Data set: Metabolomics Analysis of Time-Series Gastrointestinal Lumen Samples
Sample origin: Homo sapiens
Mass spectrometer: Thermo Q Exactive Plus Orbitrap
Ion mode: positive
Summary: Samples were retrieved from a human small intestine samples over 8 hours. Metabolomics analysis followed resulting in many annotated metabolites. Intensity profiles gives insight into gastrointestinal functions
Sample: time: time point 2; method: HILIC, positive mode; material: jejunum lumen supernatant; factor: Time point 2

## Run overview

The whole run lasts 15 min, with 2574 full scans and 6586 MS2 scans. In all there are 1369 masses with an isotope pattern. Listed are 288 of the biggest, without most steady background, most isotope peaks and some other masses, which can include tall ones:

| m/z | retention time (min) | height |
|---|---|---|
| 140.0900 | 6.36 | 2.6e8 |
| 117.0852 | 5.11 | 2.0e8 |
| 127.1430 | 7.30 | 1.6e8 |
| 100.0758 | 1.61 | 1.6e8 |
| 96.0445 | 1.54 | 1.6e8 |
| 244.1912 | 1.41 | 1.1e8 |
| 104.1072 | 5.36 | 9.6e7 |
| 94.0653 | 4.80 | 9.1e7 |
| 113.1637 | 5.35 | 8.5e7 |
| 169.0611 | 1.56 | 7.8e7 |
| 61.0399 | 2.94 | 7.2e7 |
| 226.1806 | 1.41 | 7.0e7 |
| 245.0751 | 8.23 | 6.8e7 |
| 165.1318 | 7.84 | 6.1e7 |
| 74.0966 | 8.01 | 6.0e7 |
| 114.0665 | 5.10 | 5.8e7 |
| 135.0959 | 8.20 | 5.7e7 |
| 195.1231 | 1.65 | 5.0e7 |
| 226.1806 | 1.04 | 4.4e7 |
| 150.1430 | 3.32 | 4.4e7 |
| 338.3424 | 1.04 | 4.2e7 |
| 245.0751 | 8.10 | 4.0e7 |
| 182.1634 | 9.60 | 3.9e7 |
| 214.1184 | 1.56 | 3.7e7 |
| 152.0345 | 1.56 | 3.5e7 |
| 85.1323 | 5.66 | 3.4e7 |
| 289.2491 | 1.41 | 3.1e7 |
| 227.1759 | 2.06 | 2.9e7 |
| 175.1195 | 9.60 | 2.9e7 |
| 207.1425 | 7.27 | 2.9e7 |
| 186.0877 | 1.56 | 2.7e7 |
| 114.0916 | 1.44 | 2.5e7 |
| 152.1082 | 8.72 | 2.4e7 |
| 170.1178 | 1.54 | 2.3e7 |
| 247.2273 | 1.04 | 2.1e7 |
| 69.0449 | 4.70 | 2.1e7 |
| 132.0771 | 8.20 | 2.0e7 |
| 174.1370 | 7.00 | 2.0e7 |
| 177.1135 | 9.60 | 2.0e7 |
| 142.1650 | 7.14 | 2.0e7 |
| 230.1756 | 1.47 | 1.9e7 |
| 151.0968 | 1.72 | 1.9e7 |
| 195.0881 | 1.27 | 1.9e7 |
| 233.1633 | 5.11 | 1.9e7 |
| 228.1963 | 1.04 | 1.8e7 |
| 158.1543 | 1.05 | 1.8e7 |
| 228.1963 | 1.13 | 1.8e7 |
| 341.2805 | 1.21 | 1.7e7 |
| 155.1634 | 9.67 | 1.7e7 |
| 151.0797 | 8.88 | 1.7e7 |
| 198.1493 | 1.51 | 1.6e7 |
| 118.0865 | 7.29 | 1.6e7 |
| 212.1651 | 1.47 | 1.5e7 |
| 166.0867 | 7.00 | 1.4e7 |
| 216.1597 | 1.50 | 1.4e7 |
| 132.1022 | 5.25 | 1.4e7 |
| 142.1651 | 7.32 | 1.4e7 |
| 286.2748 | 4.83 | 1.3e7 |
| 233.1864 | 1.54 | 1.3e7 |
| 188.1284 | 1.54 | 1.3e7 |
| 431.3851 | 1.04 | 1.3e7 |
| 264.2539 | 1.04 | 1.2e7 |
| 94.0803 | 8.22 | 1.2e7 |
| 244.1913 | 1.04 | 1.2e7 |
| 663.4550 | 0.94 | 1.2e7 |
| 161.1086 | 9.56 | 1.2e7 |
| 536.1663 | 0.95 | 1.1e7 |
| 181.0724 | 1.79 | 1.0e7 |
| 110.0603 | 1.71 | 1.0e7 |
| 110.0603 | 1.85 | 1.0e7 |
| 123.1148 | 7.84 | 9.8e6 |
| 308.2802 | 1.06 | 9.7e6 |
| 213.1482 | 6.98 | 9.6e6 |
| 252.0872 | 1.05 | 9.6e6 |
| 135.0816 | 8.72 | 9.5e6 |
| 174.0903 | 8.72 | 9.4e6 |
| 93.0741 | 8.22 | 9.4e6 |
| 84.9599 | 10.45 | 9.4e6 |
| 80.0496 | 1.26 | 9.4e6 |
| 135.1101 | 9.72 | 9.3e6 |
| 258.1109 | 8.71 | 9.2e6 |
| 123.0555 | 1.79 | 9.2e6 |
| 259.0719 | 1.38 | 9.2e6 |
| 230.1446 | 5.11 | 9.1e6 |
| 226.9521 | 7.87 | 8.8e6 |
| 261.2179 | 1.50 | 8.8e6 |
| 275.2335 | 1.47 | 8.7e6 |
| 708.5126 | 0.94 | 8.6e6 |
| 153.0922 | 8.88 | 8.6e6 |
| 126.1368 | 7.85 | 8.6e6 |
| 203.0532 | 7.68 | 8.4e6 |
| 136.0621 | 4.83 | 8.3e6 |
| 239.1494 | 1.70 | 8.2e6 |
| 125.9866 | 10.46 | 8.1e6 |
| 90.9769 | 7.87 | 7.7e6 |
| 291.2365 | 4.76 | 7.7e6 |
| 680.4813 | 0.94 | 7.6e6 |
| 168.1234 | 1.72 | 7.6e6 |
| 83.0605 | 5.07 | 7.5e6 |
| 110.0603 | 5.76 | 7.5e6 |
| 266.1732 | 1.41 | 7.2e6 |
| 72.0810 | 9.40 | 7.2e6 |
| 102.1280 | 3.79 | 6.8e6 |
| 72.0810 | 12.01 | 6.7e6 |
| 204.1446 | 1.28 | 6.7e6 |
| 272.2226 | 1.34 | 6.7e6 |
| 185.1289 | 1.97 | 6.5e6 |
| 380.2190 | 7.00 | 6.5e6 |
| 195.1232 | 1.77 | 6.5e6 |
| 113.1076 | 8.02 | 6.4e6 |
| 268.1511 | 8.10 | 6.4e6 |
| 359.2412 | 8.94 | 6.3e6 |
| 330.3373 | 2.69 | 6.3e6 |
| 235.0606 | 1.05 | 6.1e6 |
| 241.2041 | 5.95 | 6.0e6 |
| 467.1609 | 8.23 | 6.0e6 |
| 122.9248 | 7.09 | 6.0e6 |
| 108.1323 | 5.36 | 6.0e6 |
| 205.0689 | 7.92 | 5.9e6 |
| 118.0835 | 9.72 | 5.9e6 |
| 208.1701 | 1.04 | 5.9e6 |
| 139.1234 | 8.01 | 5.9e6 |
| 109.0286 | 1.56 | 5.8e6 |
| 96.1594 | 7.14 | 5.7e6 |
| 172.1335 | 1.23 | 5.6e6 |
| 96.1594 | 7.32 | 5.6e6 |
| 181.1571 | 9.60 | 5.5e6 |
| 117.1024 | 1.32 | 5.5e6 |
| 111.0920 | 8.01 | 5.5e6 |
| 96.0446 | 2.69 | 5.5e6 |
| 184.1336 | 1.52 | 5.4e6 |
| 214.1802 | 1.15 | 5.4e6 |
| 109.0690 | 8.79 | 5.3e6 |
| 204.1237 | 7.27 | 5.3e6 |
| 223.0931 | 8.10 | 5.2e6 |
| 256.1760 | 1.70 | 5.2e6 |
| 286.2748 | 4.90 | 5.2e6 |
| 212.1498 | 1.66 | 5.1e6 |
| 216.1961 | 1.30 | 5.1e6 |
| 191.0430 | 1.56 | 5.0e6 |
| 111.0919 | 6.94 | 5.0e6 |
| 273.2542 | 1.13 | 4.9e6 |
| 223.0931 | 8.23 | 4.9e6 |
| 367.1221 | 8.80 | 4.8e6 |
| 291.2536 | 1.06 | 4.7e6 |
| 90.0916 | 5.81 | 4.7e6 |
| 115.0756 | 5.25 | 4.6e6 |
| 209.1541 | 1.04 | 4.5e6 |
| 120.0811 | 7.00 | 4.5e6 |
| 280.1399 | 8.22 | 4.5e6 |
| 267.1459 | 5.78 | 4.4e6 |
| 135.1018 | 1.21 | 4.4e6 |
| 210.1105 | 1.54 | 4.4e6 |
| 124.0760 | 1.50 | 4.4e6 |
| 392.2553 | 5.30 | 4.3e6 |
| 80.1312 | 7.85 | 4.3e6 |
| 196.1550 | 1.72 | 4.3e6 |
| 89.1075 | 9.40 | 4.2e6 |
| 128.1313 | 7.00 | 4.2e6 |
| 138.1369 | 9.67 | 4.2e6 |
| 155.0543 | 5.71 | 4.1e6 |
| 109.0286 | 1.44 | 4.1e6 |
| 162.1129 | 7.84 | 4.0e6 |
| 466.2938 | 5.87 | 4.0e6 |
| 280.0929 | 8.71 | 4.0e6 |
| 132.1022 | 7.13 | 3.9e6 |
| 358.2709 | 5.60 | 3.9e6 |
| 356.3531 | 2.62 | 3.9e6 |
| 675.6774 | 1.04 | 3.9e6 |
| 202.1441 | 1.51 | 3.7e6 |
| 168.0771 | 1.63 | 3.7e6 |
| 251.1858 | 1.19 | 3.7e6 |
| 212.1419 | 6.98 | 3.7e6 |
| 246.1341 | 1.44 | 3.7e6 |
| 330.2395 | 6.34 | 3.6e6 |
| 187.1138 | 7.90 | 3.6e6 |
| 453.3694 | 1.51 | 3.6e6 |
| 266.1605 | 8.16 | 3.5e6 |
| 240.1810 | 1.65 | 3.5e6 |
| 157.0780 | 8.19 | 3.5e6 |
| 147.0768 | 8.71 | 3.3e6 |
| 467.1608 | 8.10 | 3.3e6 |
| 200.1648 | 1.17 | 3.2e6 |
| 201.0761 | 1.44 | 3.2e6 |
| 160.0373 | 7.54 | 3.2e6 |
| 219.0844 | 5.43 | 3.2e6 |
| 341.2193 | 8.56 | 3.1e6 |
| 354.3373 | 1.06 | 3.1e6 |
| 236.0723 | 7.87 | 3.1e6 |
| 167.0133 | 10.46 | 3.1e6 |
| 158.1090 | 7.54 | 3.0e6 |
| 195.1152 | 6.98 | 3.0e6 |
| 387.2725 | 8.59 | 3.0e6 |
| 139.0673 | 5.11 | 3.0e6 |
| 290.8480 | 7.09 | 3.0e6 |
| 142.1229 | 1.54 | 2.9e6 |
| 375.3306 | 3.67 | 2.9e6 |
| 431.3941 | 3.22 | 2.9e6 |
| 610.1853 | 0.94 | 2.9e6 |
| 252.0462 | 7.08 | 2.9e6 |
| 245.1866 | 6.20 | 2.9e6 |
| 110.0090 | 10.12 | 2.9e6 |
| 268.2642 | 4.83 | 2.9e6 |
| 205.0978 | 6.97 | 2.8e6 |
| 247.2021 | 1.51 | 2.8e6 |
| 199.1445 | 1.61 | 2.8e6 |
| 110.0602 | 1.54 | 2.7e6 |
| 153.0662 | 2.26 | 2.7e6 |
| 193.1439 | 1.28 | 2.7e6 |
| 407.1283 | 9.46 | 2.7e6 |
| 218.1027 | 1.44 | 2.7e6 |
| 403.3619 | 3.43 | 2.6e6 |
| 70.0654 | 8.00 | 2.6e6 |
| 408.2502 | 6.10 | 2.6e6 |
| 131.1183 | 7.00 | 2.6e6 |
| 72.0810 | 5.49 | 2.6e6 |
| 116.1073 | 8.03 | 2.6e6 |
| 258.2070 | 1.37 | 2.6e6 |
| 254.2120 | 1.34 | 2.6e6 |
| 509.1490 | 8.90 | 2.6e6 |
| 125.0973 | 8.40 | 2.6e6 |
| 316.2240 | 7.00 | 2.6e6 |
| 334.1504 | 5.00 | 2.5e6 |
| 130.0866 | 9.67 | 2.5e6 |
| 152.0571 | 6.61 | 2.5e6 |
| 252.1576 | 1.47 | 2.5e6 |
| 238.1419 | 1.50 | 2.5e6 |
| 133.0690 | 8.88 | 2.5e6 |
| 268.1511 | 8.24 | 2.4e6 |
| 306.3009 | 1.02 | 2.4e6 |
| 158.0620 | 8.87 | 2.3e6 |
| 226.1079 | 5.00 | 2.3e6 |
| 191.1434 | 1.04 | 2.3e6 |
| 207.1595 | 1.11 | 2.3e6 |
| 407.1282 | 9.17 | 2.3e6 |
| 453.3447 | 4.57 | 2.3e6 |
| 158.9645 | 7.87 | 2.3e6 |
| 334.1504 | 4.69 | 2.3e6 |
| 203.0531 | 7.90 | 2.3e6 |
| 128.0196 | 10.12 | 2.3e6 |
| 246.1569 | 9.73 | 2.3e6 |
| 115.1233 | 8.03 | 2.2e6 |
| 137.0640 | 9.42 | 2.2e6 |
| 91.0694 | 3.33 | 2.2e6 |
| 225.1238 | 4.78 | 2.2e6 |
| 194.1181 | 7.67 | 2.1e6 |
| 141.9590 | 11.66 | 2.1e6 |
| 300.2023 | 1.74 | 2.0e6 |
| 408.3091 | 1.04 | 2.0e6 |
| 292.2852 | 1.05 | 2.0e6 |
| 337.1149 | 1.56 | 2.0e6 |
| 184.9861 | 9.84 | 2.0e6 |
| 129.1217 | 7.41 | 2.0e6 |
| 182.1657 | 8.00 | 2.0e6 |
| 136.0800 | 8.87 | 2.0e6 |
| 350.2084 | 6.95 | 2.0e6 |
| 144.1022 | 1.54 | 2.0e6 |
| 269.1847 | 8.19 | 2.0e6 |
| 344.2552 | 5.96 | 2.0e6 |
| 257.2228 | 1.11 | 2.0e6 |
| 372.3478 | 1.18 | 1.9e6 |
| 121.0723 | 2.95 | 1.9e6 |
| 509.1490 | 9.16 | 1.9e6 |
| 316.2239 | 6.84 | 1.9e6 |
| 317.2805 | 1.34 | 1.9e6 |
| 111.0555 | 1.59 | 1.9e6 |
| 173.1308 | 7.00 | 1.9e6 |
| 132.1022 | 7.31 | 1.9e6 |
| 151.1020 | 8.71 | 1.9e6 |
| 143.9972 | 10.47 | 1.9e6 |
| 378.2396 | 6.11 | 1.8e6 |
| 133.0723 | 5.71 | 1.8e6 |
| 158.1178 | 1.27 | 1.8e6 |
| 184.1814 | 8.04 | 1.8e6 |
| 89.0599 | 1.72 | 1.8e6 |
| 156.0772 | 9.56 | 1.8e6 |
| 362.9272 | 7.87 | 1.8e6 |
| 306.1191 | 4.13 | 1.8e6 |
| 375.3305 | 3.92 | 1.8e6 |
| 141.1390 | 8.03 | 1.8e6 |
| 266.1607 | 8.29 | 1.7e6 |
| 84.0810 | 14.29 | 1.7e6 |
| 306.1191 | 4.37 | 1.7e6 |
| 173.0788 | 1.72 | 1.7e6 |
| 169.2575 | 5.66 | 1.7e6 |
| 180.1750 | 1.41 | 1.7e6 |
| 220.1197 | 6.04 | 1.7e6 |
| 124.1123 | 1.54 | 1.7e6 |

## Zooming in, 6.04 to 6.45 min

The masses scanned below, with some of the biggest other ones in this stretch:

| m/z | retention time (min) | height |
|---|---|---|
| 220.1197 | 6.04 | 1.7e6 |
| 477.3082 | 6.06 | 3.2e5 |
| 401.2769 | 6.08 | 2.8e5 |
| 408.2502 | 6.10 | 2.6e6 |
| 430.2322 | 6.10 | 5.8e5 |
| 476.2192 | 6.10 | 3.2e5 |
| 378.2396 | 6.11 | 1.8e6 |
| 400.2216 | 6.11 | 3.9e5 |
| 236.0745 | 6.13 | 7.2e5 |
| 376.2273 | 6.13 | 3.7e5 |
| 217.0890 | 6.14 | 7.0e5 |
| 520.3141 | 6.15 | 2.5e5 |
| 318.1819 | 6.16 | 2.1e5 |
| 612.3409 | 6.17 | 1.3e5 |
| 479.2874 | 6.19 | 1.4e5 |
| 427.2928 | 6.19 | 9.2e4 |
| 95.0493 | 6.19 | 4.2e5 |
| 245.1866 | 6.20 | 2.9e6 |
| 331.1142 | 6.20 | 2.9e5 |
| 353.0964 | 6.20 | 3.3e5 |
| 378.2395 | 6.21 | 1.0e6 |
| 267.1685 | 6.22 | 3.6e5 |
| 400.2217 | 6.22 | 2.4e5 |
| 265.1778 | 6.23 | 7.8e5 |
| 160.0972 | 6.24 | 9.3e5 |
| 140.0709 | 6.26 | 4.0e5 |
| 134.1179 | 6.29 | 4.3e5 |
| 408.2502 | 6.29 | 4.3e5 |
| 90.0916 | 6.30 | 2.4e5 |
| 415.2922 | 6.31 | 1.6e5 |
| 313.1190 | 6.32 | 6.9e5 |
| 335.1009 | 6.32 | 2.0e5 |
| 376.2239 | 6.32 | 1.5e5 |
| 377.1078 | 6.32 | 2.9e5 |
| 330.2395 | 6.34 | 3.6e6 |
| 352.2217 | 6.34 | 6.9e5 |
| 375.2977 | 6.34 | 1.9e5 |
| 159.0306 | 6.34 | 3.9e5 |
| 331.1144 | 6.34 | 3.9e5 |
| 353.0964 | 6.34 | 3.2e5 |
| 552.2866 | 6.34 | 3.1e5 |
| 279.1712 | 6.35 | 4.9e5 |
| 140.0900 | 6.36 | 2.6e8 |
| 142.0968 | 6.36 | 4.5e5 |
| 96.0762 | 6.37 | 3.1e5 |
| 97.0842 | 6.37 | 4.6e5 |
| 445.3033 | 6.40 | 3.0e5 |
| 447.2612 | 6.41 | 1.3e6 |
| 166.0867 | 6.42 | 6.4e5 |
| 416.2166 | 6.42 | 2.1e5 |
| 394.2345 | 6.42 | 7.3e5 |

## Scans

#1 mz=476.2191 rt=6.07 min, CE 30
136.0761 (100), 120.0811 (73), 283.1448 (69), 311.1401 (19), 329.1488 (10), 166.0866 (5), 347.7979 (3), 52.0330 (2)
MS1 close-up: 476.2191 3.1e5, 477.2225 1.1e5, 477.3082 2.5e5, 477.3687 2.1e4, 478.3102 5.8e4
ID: Ion C27H30N3O5+, likely [M+H]+ of C27H29N3O5; structure open.
Peak formulas, by exact mass:
- 311.1401 = C18H19N2O3+
- 283.1448 = C17H19N2O2+
- 166.0866 = C9H12NO2+
- 136.0761 = C8H10NO+
- 120.0811 = C8H10N+
Structure candidates for C27H29N3O5 [M+H]+, most likely first:
- 0.49 Phe-Tyr-Phe, NC(Cc1ccccc1)C(=O)NC(Cc1ccc(O)cc1)C(=O)NC(Cc1ccccc1)C(=O)O
- 0.13 Tyr-Phe-Phe, NC(Cc1ccc(O)cc1)C(=O)NC(Cc1ccccc1)C(=O)NC(Cc1ccccc1)C(=O)O
- 0.11 Phe-Phe-Tyr, NC(Cc1ccccc1)C(=O)NC(Cc1ccccc1)C(=O)NC(Cc1ccc(O)cc1)C(=O)O
- 0.27 none of these

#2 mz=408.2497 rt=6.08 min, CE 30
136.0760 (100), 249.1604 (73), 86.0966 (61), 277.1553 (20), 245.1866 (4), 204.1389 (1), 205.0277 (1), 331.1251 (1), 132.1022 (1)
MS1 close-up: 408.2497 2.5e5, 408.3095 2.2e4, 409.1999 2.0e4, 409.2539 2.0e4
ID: [M+H]+ of C21H33N3O5; a weak lead is Tyr-Leu-Ile, CCC(C)C(NC(=O)C(CC(C)C)NC(=O)C(N)Cc1ccc(O)cc1)C(=O)O or something close to it.
Peak formulas, by exact mass:
- 277.1553 = C15H21N2O3+
- 249.1604 = C14H21N2O2+
- 245.1866 = C12H25N2O3+
- 136.0760 = C8H10NO+
- 86.0966 = C5H12N+
Structure candidates for C21H33N3O5 [M+H]+, most likely first:
- 0.04 Tyr-Leu-Leu, CC(C)CC(NC(=O)C(CC(C)C)NC(=O)C(N)Cc1ccc(O)cc1)C(=O)O
- 0.04 Tyr-Leu-Ile, CCC(C)C(NC(=O)C(CC(C)C)NC(=O)C(N)Cc1ccc(O)cc1)C(=O)O
- 0.03 Neurotensin 11-13, CCC(C)C(NC(=O)C(N)Cc1ccc(O)cc1)C(=O)NC(CC(C)C)C(=O)O
- 0.03 Leu-Tyr-Ile, CCC(C)C(NC(=O)C(Cc1ccc(O)cc1)NC(=O)C(N)CC(C)C)C(=O)O
- 0.86 none of these

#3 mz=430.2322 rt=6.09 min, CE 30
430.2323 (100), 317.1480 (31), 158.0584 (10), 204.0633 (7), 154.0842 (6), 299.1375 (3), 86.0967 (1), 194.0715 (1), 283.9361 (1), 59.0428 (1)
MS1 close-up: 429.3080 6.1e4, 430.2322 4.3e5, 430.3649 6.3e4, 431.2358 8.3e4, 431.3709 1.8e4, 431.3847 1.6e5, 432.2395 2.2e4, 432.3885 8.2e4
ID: Comes out with scan 2, and the two masses fit one molecule, C21H33N3O5, as [M+H]+ there and [M+Na]+ here. From this scan alone: [M+Na]+ of C21H33N3O5; a weak lead is Neurotensin 11-13, CCC(C)C(NC(=O)C(N)Cc1ccc(O)cc1)C(=O)NC(CC(C)C)C(=O)O or something close to it.
Peak formulas, by exact mass:
- 430.2323 = precursor
- 317.1480 = C15H22N2NaO4+
- 299.1375 = C15H20N2NaO3+
- 204.0633 = C9H11NNaO3+
- 158.0584 = C8H9NNaO+
- 154.0842 = C6H13NNaO2+

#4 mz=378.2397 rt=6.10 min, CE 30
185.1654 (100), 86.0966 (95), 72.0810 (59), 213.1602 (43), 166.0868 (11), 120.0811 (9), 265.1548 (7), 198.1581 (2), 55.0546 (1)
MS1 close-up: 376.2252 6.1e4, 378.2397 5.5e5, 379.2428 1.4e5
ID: Ion C20H32N3O4+, likely [M+H]+ of C20H31N3O4; structure open. Likely class: Polypeptides.
Peak formulas, by exact mass:
- 265.1548 = C14H21N2O3+
- 213.1602 = C11H21N2O2+
- 185.1654 = C10H21N2O+
- 166.0868 = C9H12NO2+
- 120.0811 = C8H10N+
- 86.0966 = C5H12N+
- 72.0810 = C4H10N+
Structure candidates for C20H31N3O4 [M+H]+, most likely first:
- 0.44 Ile-Val-Phe, CCC(C)C(N)C(=O)NC(C(=O)NC(Cc1ccccc1)C(=O)O)C(C)C
- 0.04 Leu-Val-Phe, CC(C)CC(N)C(=O)NC(C(=O)NC(Cc1ccccc1)C(=O)O)C(C)C
- 0.03 Val-Ile-Phe, CCC(C)C(NC(=O)C(N)C(C)C)C(=O)NC(Cc1ccccc1)C(=O)O
- 0.49 none of these

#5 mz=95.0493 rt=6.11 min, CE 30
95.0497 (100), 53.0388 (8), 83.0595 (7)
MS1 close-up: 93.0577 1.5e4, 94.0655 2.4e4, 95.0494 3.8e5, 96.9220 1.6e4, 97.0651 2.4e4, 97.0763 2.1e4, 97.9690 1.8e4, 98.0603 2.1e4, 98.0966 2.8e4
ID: Tentatively Phenol, Oc1ccccc1 (C6H6O, [M+H]+). A better scan would help confirm this.
Peak formulas, by exact mass:
- 95.0497 = precursor
- 53.0388 = C4H5+ (loss of C2H2O)
Structure candidates for C6H6O [M+H]+, most likely first:
- 0.64 Phenol, Oc1ccccc1
- 0.03 bicyclo[2.2.0]hex-5-en-2-one, O=C1CC2C=CC12
- 0.33 none of these

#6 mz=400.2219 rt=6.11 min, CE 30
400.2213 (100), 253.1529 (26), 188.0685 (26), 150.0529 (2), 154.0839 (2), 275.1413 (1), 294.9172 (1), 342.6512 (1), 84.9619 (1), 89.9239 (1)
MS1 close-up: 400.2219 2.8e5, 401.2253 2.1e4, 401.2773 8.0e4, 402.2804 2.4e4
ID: Elutes with scan 4, and the two masses fit one molecule, C20H31N3O4, as [M+H]+ there and [M+Na]+ here. [M+Na]+ of C20H31N3O4; a weak lead is Ile-Val-Phe, CCC(C)C(N)C(=O)NC(C(=O)NC(Cc1ccccc1)C(=O)O)C(C)C or something close to it. This ion alone may not settle the call.
Peak formulas, by exact mass:
- 400.2213 = precursor
- 253.1529 = C11H22N2NaO3+
- 188.0685 = C9H11NNaO2+
- 154.0839 = C6H13NNaO2+
- 150.0529 = C6H9NNaO2+

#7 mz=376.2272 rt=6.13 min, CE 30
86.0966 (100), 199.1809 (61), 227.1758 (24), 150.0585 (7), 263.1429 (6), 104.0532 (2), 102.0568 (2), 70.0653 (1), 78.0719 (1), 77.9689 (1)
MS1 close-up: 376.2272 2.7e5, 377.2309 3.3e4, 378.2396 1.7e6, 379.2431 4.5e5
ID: [M+H]+ of C17H33N3O4S; a weak lead is Leu-Ile-Met, CCC(C)C(NC(=O)C(N)CC(C)C)C(=O)NC(CCSC)C(=O)O or something close to it.
Peak formulas, by exact mass:
- 263.1429 = C11H23N2O3S+
- 227.1758 = C12H23N2O2+
- 199.1809 = C11H23N2O+
- 150.0585 = C5H12NO2S+
- 86.0966 = C5H12N+

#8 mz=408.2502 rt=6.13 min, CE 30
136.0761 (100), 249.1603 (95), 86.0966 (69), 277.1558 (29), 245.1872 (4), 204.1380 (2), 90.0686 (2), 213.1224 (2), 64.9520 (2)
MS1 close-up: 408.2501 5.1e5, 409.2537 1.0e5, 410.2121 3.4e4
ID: [M+H]+ of C21H33N3O5; a weak lead is Tyr-Leu-Ile, CCC(C)C(NC(=O)C(CC(C)C)NC(=O)C(N)Cc1ccc(O)cc1)C(=O)O or something close to it.
Peak formulas, by exact mass:
- 277.1558 = C15H21N2O3+
- 249.1603 = C14H21N2O2+
- 136.0761 = C8H10NO+
- 86.0966 = C5H12N+
Structure candidates for C21H33N3O5 [M+H]+, most likely first:
- 0.04 Tyr-Leu-Leu, CC(C)CC(NC(=O)C(CC(C)C)NC(=O)C(N)Cc1ccc(O)cc1)C(=O)O
- 0.04 Tyr-Leu-Ile, CCC(C)C(NC(=O)C(CC(C)C)NC(=O)C(N)Cc1ccc(O)cc1)C(=O)O
- 0.03 Neurotensin 11-13, CCC(C)C(NC(=O)C(N)Cc1ccc(O)cc1)C(=O)NC(CC(C)C)C(=O)O
- 0.03 Leu-Tyr-Ile, CCC(C)C(NC(=O)C(Cc1ccc(O)cc1)NC(=O)C(N)CC(C)C)C(=O)O
- 0.86 none of these

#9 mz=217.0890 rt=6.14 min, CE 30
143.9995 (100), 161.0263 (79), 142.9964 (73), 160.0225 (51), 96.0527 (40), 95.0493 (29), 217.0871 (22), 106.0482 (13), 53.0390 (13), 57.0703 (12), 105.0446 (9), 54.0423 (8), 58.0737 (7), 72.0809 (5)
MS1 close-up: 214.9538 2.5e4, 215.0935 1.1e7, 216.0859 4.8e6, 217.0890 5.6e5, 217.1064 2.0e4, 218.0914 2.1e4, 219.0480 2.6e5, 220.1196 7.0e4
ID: Probably not a sample metabolite as such: magnesium adduct ion, MgC4H16N3O4Na+.

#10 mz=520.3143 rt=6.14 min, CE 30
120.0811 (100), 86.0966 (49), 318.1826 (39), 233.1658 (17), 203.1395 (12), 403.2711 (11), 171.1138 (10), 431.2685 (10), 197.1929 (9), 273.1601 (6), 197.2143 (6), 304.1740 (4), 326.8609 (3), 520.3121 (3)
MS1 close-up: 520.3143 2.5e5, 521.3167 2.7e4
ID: Tentative composition C26H42N5O6+.
Peak formulas, by exact mass:
- 520.3121 = precursor
- 403.2711 = C22H35N4O3+
- 318.1826 = C17H24N3O3+
- 273.1601 = C16H21N2O2+
- 233.1658 = C14H21N2O+
- 203.1395 = C9H19N2O3+
- 171.1138 = C8H15N2O2+
- 120.0811 = C8H10N+
- 86.0966 = C5H12N+

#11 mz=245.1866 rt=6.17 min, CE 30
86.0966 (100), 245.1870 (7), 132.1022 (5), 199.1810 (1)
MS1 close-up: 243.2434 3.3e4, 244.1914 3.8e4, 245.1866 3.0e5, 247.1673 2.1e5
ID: [M+H]+ of C12H24N2O3; a weak lead is Leucylleucine, CC(C)CC(N)C(=O)NC(CC(C)C)C(=O)O or something close to it. Likely class: Carboxylic acids and derivatives.
Peak formulas, by exact mass:
- 245.1870 = precursor
- 132.1022 = C6H14NO2+
- 86.0966 = C5H12N+

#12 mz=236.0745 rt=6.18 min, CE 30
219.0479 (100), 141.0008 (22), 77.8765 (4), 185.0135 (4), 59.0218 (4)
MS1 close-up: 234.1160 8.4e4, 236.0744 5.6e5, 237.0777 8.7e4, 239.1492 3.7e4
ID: Composition C12H14NO2S+; not identified further.
Peak formulas, by exact mass:
- 219.0479 = C12H11O2S+ (loss of NH3)
- 141.0008 = C6H5O2S+ (loss of C6H9N)

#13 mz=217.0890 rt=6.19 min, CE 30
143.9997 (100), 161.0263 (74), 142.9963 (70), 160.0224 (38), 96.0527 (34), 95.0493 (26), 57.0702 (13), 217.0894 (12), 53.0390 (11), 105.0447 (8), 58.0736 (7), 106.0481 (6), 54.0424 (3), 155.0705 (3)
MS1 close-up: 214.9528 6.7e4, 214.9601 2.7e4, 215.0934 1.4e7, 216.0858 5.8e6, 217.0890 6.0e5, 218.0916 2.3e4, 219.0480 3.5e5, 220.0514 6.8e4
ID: Probably not a sample metabolite as such: magnesium adduct ion, MgC4H16N3O4Na+.

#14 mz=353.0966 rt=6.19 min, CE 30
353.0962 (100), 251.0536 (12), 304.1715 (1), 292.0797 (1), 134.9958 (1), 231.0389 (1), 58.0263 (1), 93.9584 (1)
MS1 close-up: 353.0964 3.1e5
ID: Candidate ion formulas, none certain: C13H18N2NaO8+ 0.17.

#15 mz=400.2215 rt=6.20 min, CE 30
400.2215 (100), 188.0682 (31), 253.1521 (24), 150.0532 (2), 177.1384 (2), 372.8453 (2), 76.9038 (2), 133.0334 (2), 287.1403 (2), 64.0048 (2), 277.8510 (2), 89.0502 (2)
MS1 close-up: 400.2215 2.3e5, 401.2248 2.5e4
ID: [M+Na]+ of C20H31N3O4; a weak lead is Ile-Val-Phe, CCC(C)C(N)C(=O)NC(C(=O)NC(Cc1ccccc1)C(=O)O)C(C)C or something close to it. Likely class: Polypeptides. This ion alone may not settle the call.
Peak formulas, by exact mass:
- 400.2215 = precursor
- 253.1521 = C11H22N2NaO3+
- 188.0682 = C9H11NNaO2+
- 177.1384 = C11H17N2+
- 150.0532 = C6H9NNaO2+

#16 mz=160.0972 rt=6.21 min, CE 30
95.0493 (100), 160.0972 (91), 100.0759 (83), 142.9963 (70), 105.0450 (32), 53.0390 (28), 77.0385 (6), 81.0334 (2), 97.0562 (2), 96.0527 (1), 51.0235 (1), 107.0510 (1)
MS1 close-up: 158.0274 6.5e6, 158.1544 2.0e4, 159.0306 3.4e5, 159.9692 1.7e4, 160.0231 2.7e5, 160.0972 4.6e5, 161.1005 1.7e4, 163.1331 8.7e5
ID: Ion C7H14NO3+, likely [M+H]+ of C7H13NO3; structure open.
Peak formulas, by exact mass:
- 160.0972 = precursor
- 100.0759 = C5H10NO+ (loss of C2H4O2)
- 95.0493 = C6H7O+
- 77.0385 = C6H5+
- 53.0390 = C4H5+

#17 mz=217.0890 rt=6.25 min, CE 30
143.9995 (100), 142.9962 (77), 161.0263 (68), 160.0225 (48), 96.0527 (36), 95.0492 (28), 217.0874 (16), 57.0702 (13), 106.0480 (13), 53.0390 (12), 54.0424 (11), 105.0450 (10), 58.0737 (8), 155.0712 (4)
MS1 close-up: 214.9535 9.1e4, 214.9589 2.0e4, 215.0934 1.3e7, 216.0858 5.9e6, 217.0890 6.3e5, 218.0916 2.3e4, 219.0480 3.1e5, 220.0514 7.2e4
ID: Probably not a sample metabolite as such: magnesium adduct ion, MgC4H16N3O4Na+.

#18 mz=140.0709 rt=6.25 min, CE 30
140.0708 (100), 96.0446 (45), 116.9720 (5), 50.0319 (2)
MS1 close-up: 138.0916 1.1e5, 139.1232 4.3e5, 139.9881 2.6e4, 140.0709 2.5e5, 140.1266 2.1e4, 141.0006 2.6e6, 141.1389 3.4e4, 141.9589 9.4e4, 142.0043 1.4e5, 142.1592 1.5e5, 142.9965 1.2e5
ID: Ion C7H10NO2+, likely [M+H]+ of C7H9NO2; structure open.
Peak formulas, by exact mass:
- 140.0708 = precursor
- 96.0446 = C5H6NO+ (loss of C2H4O)

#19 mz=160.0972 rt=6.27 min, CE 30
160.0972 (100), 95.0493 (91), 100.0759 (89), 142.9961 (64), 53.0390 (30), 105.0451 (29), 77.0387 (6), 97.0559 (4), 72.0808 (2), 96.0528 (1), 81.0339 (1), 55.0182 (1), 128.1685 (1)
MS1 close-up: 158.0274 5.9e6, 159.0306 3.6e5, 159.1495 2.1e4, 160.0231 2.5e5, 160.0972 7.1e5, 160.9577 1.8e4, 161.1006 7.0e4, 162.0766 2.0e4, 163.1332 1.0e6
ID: Ion C7H14NO3+, likely [M+H]+ of C7H13NO3; structure open.
Peak formulas, by exact mass:
- 160.0972 = precursor
- 100.0759 = C5H10NO+ (loss of C2H4O2)
- 95.0493 = C6H7O+
- 77.0387 = C6H5+
- 53.0390 = C4H5+

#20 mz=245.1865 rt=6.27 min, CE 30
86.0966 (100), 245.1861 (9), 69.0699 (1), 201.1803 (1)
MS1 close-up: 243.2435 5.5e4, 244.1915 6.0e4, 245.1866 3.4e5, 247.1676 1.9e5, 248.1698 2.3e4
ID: Ion C12H25N2O3+, likely [M+H]+ of C12H24N2O3; structure open.
Peak formulas, by exact mass:
- 245.1861 = precursor
- 86.0966 = C5H12N+

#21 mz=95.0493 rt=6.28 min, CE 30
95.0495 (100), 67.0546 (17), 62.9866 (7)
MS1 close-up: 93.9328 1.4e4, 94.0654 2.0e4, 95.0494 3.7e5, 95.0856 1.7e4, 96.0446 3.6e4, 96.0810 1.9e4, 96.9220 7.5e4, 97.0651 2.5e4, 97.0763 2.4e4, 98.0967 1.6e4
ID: Composition C6H7O+; not identified further. A better scan would help confirm this.
Peak formulas, by exact mass:
- 95.0495 = precursor
- 67.0546 = C5H7+ (loss of CO)

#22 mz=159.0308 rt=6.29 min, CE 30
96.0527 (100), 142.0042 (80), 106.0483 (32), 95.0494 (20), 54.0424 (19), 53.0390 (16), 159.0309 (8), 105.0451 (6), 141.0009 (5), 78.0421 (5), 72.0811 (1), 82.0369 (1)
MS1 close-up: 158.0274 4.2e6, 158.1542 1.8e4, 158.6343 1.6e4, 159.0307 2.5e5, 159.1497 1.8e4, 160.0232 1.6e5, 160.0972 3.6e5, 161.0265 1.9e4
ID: Neutral losses: NH3 to 142.0042. Low-mass fragments fit 95.0494 C6H7O+, 53.0390 C4H5+.

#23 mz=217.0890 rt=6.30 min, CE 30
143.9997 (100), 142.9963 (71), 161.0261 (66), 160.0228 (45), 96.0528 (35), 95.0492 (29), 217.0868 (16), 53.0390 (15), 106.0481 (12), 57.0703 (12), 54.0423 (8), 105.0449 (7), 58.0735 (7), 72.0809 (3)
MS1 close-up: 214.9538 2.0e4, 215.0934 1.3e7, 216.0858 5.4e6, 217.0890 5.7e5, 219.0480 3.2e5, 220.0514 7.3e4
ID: Probably not a sample metabolite as such: magnesium adduct ion, MgC4H16N3O4Na+.

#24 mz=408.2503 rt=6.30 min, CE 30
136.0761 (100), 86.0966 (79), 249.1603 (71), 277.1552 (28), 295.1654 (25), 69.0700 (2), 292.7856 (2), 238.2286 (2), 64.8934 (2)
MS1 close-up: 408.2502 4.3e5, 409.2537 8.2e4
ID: [M+H]+ of C21H33N3O5; a weak lead is Tyr-Leu-Ile, CCC(C)C(NC(=O)C(CC(C)C)NC(=O)C(N)Cc1ccc(O)cc1)C(=O)O or something close to it.
Peak formulas, by exact mass:
- 295.1654 = C15H23N2O4+
- 277.1552 = C15H21N2O3+
- 249.1603 = C14H21N2O2+
- 136.0761 = C8H10NO+
- 86.0966 = C5H12N+
Structure candidates for C21H33N3O5 [M+H]+, most likely first:
- 0.04 Tyr-Leu-Leu, CC(C)CC(NC(=O)C(CC(C)C)NC(=O)C(N)Cc1ccc(O)cc1)C(=O)O
- 0.04 Tyr-Leu-Ile, CCC(C)C(NC(=O)C(CC(C)C)NC(=O)C(N)Cc1ccc(O)cc1)C(=O)O
- 0.03 Neurotensin 11-13, CCC(C)C(NC(=O)C(N)Cc1ccc(O)cc1)C(=O)NC(CC(C)C)C(=O)O
- 0.03 Leu-Tyr-Ile, CCC(C)C(NC(=O)C(Cc1ccc(O)cc1)NC(=O)C(N)CC(C)C)C(=O)O
- 0.86 none of these

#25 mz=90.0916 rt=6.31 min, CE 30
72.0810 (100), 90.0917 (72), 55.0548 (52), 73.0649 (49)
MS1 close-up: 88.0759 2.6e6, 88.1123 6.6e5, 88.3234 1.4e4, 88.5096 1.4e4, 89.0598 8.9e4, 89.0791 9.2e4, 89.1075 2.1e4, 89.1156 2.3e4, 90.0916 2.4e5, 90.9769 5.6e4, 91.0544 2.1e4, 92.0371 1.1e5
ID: Composition C4H12NO+; not identified further.
Peak formulas, by exact mass:
- 90.0917 = precursor
- 73.0649 = C4H9O+ (loss of NH3)
- 72.0810 = C4H10N+ (loss of H2O)
- 55.0548 = C4H7+ (loss of H2O + NH3)
Structure candidates for C4H11NO [M+H]+, most likely first:
- 0.12 4-Amino-1-butanol, NCCCCO
- 0.88 none of these

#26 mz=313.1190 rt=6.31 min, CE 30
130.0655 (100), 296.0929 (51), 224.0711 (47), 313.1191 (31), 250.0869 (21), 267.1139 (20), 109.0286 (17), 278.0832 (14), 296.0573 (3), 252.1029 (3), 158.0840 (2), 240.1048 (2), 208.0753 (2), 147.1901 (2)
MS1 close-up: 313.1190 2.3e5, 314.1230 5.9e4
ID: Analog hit: a known compound | O=C(O)C(Cc1c[nH]c2ccccc12)NCc1ccco1 | [M+H]+ | delta +27.9949 | +CO. That gives C17H16N2O4 ([M+H]+). The link is tentative.
Peak formulas, by exact mass:
- 313.1191 = precursor
- 296.0929 = C17H14NO4+ (loss of NH3)
- 267.1139 = C16H15N2O2+ (loss of CH2O2)
- 252.1029 = C16H14NO2+ (loss of CH3NO2)
- 250.0869 = C16H12NO2+ (loss of CH5NO2)
- 224.0711 = C14H10NO2+ (loss of C3H7NO2)
- 208.0753 = C14H10NO+
- 130.0655 = C9H8N+
- 109.0286 = C6H5O2+

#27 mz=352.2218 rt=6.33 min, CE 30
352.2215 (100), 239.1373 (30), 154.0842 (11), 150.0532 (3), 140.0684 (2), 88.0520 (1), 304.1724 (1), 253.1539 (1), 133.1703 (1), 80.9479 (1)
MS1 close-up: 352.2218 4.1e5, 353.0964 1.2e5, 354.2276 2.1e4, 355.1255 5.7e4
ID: Ion C16H31N3NaO4+, likely [M+Na]+ of C16H31N3O4; structure open.
Peak formulas, by exact mass:
- 352.2215 = precursor
- 239.1373 = C10H20N2NaO3+
- 154.0842 = C6H13NNaO2+
- 150.0532 = C6H9NNaO2+
- 140.0684 = C5H11NNaO2+

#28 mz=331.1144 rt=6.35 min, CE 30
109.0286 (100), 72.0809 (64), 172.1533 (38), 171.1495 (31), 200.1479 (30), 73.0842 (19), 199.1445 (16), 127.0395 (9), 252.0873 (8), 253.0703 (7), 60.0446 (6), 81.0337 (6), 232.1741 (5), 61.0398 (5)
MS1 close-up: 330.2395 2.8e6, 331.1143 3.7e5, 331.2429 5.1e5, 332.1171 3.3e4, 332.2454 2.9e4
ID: Low-mass fragments fit 127.0395 C6H7O3+, 109.0286 C6H5O2+, 81.0337 C5H5O+, 72.0809 C4H10N+, 60.0446 C2H6NO+. The spectrum may be mixed.

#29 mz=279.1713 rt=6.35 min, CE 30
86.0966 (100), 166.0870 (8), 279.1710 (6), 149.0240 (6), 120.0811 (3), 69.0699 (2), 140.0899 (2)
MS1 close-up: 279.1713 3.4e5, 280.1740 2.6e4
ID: Ion C15H23N2O3+, likely [M+H]+ of C15H22N2O3; structure open.
Peak formulas, by exact mass:
- 279.1710 = precursor
- 166.0870 = C9H12NO2+
- 149.0240 = C8H5O3+
- 86.0966 = C5H12N+
Structure candidates for C15H22N2O3 [M+H]+, most likely first:
- 0.17 H-Ile-Phe, CCC(C)C(N)C(=O)NC(Cc1ccccc1)C(=O)O
- 0.06 H-Leu-Phe-OH, CC(C)CC(N)C(=O)NC(Cc1ccccc1)C(=O)O
- 0.77 none of these

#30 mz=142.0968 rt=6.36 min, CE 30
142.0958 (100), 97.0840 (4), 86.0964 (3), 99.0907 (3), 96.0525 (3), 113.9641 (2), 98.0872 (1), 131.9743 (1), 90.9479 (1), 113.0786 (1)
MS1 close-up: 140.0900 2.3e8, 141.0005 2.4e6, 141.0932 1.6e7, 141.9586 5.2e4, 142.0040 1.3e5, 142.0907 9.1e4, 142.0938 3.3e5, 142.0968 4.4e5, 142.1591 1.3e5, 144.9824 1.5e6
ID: Neutral losses: HNCO to 99.0907. Low-mass fragments fit 86.0964 C5H12N+. Possible markers: 86.0964 (leucine or isoleucine immonium). The spectrum may be mixed.

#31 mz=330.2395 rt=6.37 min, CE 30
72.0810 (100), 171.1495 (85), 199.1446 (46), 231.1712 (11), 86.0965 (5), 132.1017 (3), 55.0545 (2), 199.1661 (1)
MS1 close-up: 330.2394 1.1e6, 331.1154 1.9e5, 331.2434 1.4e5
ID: Comes out with scan 27, and the two masses fit one molecule, C16H31N3O4, as [M+Na]+ there and [M+H]+ here. That would make the ion C16H32N3O4+.
Peak formulas, by exact mass:
- 231.1712 = C11H23N2O3+ (loss of C5H9NO)
- 199.1446 = C10H19N2O2+
- 171.1495 = C9H19N2O+
- 86.0965 = C5H12N+
- 72.0810 = C4H10N+
Structure candidates for C16H31N3O4 [M+H]+, most likely first:
- 0.29 Val-Val-Leu, CC(C)CC(NC(=O)C(NC(=O)C(N)C(C)C)C(C)C)C(=O)O
- 0.18 Val-Val-Ile, CCC(C)C(NC(=O)C(NC(=O)C(N)C(C)C)C(C)C)C(=O)O
- 0.53 none of these

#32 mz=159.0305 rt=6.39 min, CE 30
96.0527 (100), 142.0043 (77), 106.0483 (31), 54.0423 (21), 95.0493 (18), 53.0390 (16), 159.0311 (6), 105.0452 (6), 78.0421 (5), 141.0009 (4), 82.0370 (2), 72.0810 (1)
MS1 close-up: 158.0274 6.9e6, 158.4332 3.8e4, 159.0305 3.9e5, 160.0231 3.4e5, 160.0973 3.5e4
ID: Neutral losses: NH3 to 142.0043. Low-mass fragments fit 95.0493 C6H7O+, 53.0390 C4H5+.

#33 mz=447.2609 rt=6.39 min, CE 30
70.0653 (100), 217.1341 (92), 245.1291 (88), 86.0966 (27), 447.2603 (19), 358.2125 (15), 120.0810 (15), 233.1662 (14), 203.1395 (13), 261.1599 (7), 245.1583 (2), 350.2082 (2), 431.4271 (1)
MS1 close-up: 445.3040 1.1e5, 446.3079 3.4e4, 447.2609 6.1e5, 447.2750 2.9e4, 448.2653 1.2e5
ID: Ion C23H35N4O5+, likely [M+H]+ of C23H34N4O5; structure open.
Peak formulas, by exact mass:
- 447.2603 = precursor
- 358.2125 = C20H28N3O3+ (loss of C3H7NO2)
- 261.1599 = C15H21N2O2+
- 245.1291 = C14H17N2O2+
- 233.1662 = C14H21N2O+
- 217.1341 = C13H17N2O+
- 203.1395 = C9H19N2O3+
- 120.0810 = C8H10N+
- 86.0966 = C5H12N+
- 70.0653 = C4H8N+
Structure candidates for C23H34N4O5 [M+H]+, most likely first:
- 0.15 CC(C)CC(NC(=O)C1CCCN1C(=O)C(N)Cc1ccccc1)C(=O)NC(C)C(=O)O (in silico)
- 0.05 CCC(C)C(NC(=O)C1CCCN1C(=O)C(N)Cc1ccccc1)C(=O)NC(C)C(=O)O (in silico)
- 0.80 none of these

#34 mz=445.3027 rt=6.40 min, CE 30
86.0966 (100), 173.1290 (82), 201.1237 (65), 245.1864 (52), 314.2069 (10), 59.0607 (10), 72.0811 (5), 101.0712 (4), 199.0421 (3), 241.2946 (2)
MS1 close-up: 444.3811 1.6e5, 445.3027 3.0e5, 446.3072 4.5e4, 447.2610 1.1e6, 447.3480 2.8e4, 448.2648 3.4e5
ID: Ion C21H41N4O6+, likely [M+H]+ of C21H40N4O6; structure open.
Peak formulas, by exact mass:
- 245.1864 = C12H25N2O3+
- 201.1237 = C9H17N2O3+
- 173.1290 = C8H17N2O2+
- 86.0966 = C5H12N+
- 72.0811 = C4H10N+
- 59.0607 = C2H7N2+

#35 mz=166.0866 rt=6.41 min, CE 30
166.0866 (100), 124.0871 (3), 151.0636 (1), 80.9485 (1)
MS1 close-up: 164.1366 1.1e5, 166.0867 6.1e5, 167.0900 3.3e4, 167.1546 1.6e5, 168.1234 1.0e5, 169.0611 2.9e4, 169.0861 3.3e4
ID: Tentative composition C9H12NO2+.

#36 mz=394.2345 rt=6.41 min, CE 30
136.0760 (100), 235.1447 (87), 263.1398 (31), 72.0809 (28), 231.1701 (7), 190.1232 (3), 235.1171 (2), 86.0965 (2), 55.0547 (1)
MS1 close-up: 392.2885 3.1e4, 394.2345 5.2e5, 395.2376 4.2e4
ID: Ion C20H32N3O5+, likely [M+H]+ of C20H31N3O5; structure open.
Peak formulas, by exact mass:
- 263.1398 = C14H19N2O3+
- 235.1447 = C13H19N2O2+
- 231.1701 = C11H23N2O3+
- 136.0760 = C8H10NO+
- 72.0809 = C4H10N+
Structure candidates for C20H31N3O5 [M+H]+, most likely first:
- 0.11 Tyr-Val-Leu, CC(C)CC(NC(=O)C(NC(=O)C(N)Cc1ccc(O)cc1)C(C)C)C(=O)O
- 0.07 Tyr-Val-Ile, CCC(C)C(NC(=O)C(NC(=O)C(N)Cc1ccc(O)cc1)C(C)C)C(=O)O
- 0.82 none of these

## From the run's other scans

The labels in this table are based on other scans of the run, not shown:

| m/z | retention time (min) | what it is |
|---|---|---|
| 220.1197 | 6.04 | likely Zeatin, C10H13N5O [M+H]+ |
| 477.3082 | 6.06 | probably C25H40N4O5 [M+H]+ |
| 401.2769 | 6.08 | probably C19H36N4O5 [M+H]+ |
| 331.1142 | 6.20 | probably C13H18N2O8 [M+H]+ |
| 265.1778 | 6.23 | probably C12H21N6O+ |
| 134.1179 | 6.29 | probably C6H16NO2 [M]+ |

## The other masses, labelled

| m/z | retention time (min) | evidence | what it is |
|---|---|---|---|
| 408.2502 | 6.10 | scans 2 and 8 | tentatively Tyr-Leu-Ile or an isomer, C21H33N3O5 [M+H]+ |
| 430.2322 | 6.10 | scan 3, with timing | tentatively Neurotensin 11-13 or an isomer, C21H33N3O5 [M+Na]+, though it may just be [M+Na]+ of the molecule that gives 408.2502 (tentatively Tyr-Leu-Ile or an isomer) |
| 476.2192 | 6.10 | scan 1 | probably C27H29N3O5 [M+H]+ |
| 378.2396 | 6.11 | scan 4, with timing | probably [M+H]+ of the molecule that gives 400.2216 (tentatively Ile-Val-Phe or an isomer) |
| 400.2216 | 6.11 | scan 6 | tentatively Ile-Val-Phe or an isomer, C20H31N3O4 [M+Na]+ |
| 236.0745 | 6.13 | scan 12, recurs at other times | C12H14NO2S+ (perhaps background, or a peak's tail) |
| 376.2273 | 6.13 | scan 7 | tentatively Leu-Ile-Met or an isomer, C17H33N3O4S [M+H]+ |
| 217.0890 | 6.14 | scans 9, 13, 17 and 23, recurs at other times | probably a magnesium adduct ion (perhaps background, or a peak's tail) |
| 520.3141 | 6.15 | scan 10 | tentatively C26H42N5O6+ |
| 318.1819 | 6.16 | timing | probably an in-source fragment of the molecule that gives 520.3141 (tentatively C26H42N5O6+) |
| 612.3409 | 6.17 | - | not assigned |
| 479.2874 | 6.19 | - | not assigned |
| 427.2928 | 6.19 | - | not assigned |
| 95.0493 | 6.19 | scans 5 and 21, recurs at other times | tentatively Phenol, C6H6O [M+H]+ (perhaps background, or a peak's tail) |
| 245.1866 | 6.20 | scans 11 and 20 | tentatively Leucylleucine or an isomer, C12H24N2O3 [M+H]+ |
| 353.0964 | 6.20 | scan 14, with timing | probably [M+Na]+ of the molecule that gives 331.1142 (C13H18N2O8) |
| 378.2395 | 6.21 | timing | probably [M+H]+ of the molecule that gives 400.2217 (tentatively Ile-Val-Phe or an isomer) |
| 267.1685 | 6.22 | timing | probably [M+Na]+ of the molecule that gives 245.1866 (tentatively Leucylleucine or an isomer) |
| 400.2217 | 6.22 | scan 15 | tentatively Ile-Val-Phe or an isomer, C20H31N3O4 [M+Na]+ |
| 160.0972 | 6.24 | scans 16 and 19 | probably C7H13NO3 [M+H]+ |
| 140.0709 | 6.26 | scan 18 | probably C7H9NO2 [M+H]+ |
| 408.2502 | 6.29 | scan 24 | tentatively Tyr-Leu-Ile or an isomer, C21H33N3O5 [M+H]+ |
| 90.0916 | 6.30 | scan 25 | C4H12NO+ |
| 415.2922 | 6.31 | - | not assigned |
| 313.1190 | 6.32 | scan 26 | probably C17H16N2O4 [M+H]+ |
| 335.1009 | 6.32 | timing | probably [M+Na]+ of the molecule that gives 313.1190 (C17H16N2O4) |
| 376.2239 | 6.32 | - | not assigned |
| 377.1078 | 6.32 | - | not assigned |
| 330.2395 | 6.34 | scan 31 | probably C16H31N3O4 [M+H]+ |
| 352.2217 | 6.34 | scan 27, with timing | probably [M+Na]+ of the molecule that gives 330.2395 (C16H31N3O4) |
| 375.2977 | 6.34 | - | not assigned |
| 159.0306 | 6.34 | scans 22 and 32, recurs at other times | not assigned (perhaps background, or a peak's tail) |
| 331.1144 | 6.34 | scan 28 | not assigned |
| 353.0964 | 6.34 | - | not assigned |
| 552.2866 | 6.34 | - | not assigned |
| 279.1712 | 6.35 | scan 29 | probably C15H22N2O3 [M+H]+ |
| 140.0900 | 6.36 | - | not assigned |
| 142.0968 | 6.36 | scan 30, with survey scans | probably an isotope peak of 140.0900 |
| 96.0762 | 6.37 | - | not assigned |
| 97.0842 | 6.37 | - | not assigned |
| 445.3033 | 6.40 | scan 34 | probably C21H40N4O6 [M+H]+ |
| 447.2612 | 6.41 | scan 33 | probably C23H34N4O5 [M+H]+ |
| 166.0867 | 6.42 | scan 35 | tentatively C9H12NO2+ |
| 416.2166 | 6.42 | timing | probably [M+Na]+ of the molecule that gives 394.2345 (C20H31N3O5) |
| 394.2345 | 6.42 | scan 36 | probably C20H31N3O5 [M+H]+ |

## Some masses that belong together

- At 6.11 min, 2 masses probably come from one molecule, tentatively Ile-Val-Phe or an isomer (C20H31N3O4): 400.2216 [M+Na]+ and 378.2396 [M+H]+.
- At 6.20 min, 2 masses probably come from one molecule, tentatively Leucylleucine or an isomer (C12H24N2O3): 245.1866 [M+H]+ and 267.1685 [M+Na]+.
- At 6.20 min, 2 masses probably come from one molecule, C13H18N2O8: 331.1142 [M+H]+ and 353.0964 [M+Na]+.
- At 6.22 min, 2 masses probably come from one molecule, tentatively Ile-Val-Phe or an isomer (C20H31N3O4): 400.2217 [M+Na]+ and 378.2395 [M+H]+.
- At 6.32 min, 2 masses probably come from one molecule, C17H16N2O4: 313.1190 [M+H]+ and 335.1009 [M+Na]+.
- At 6.34 min, 2 masses probably come from one molecule, C16H31N3O4: 330.2395 [M+H]+ and 352.2217 [M+Na]+.
- At 6.42 min, 2 masses probably come from one molecule, C20H31N3O5: 394.2345 [M+H]+ and 416.2166 [M+Na]+.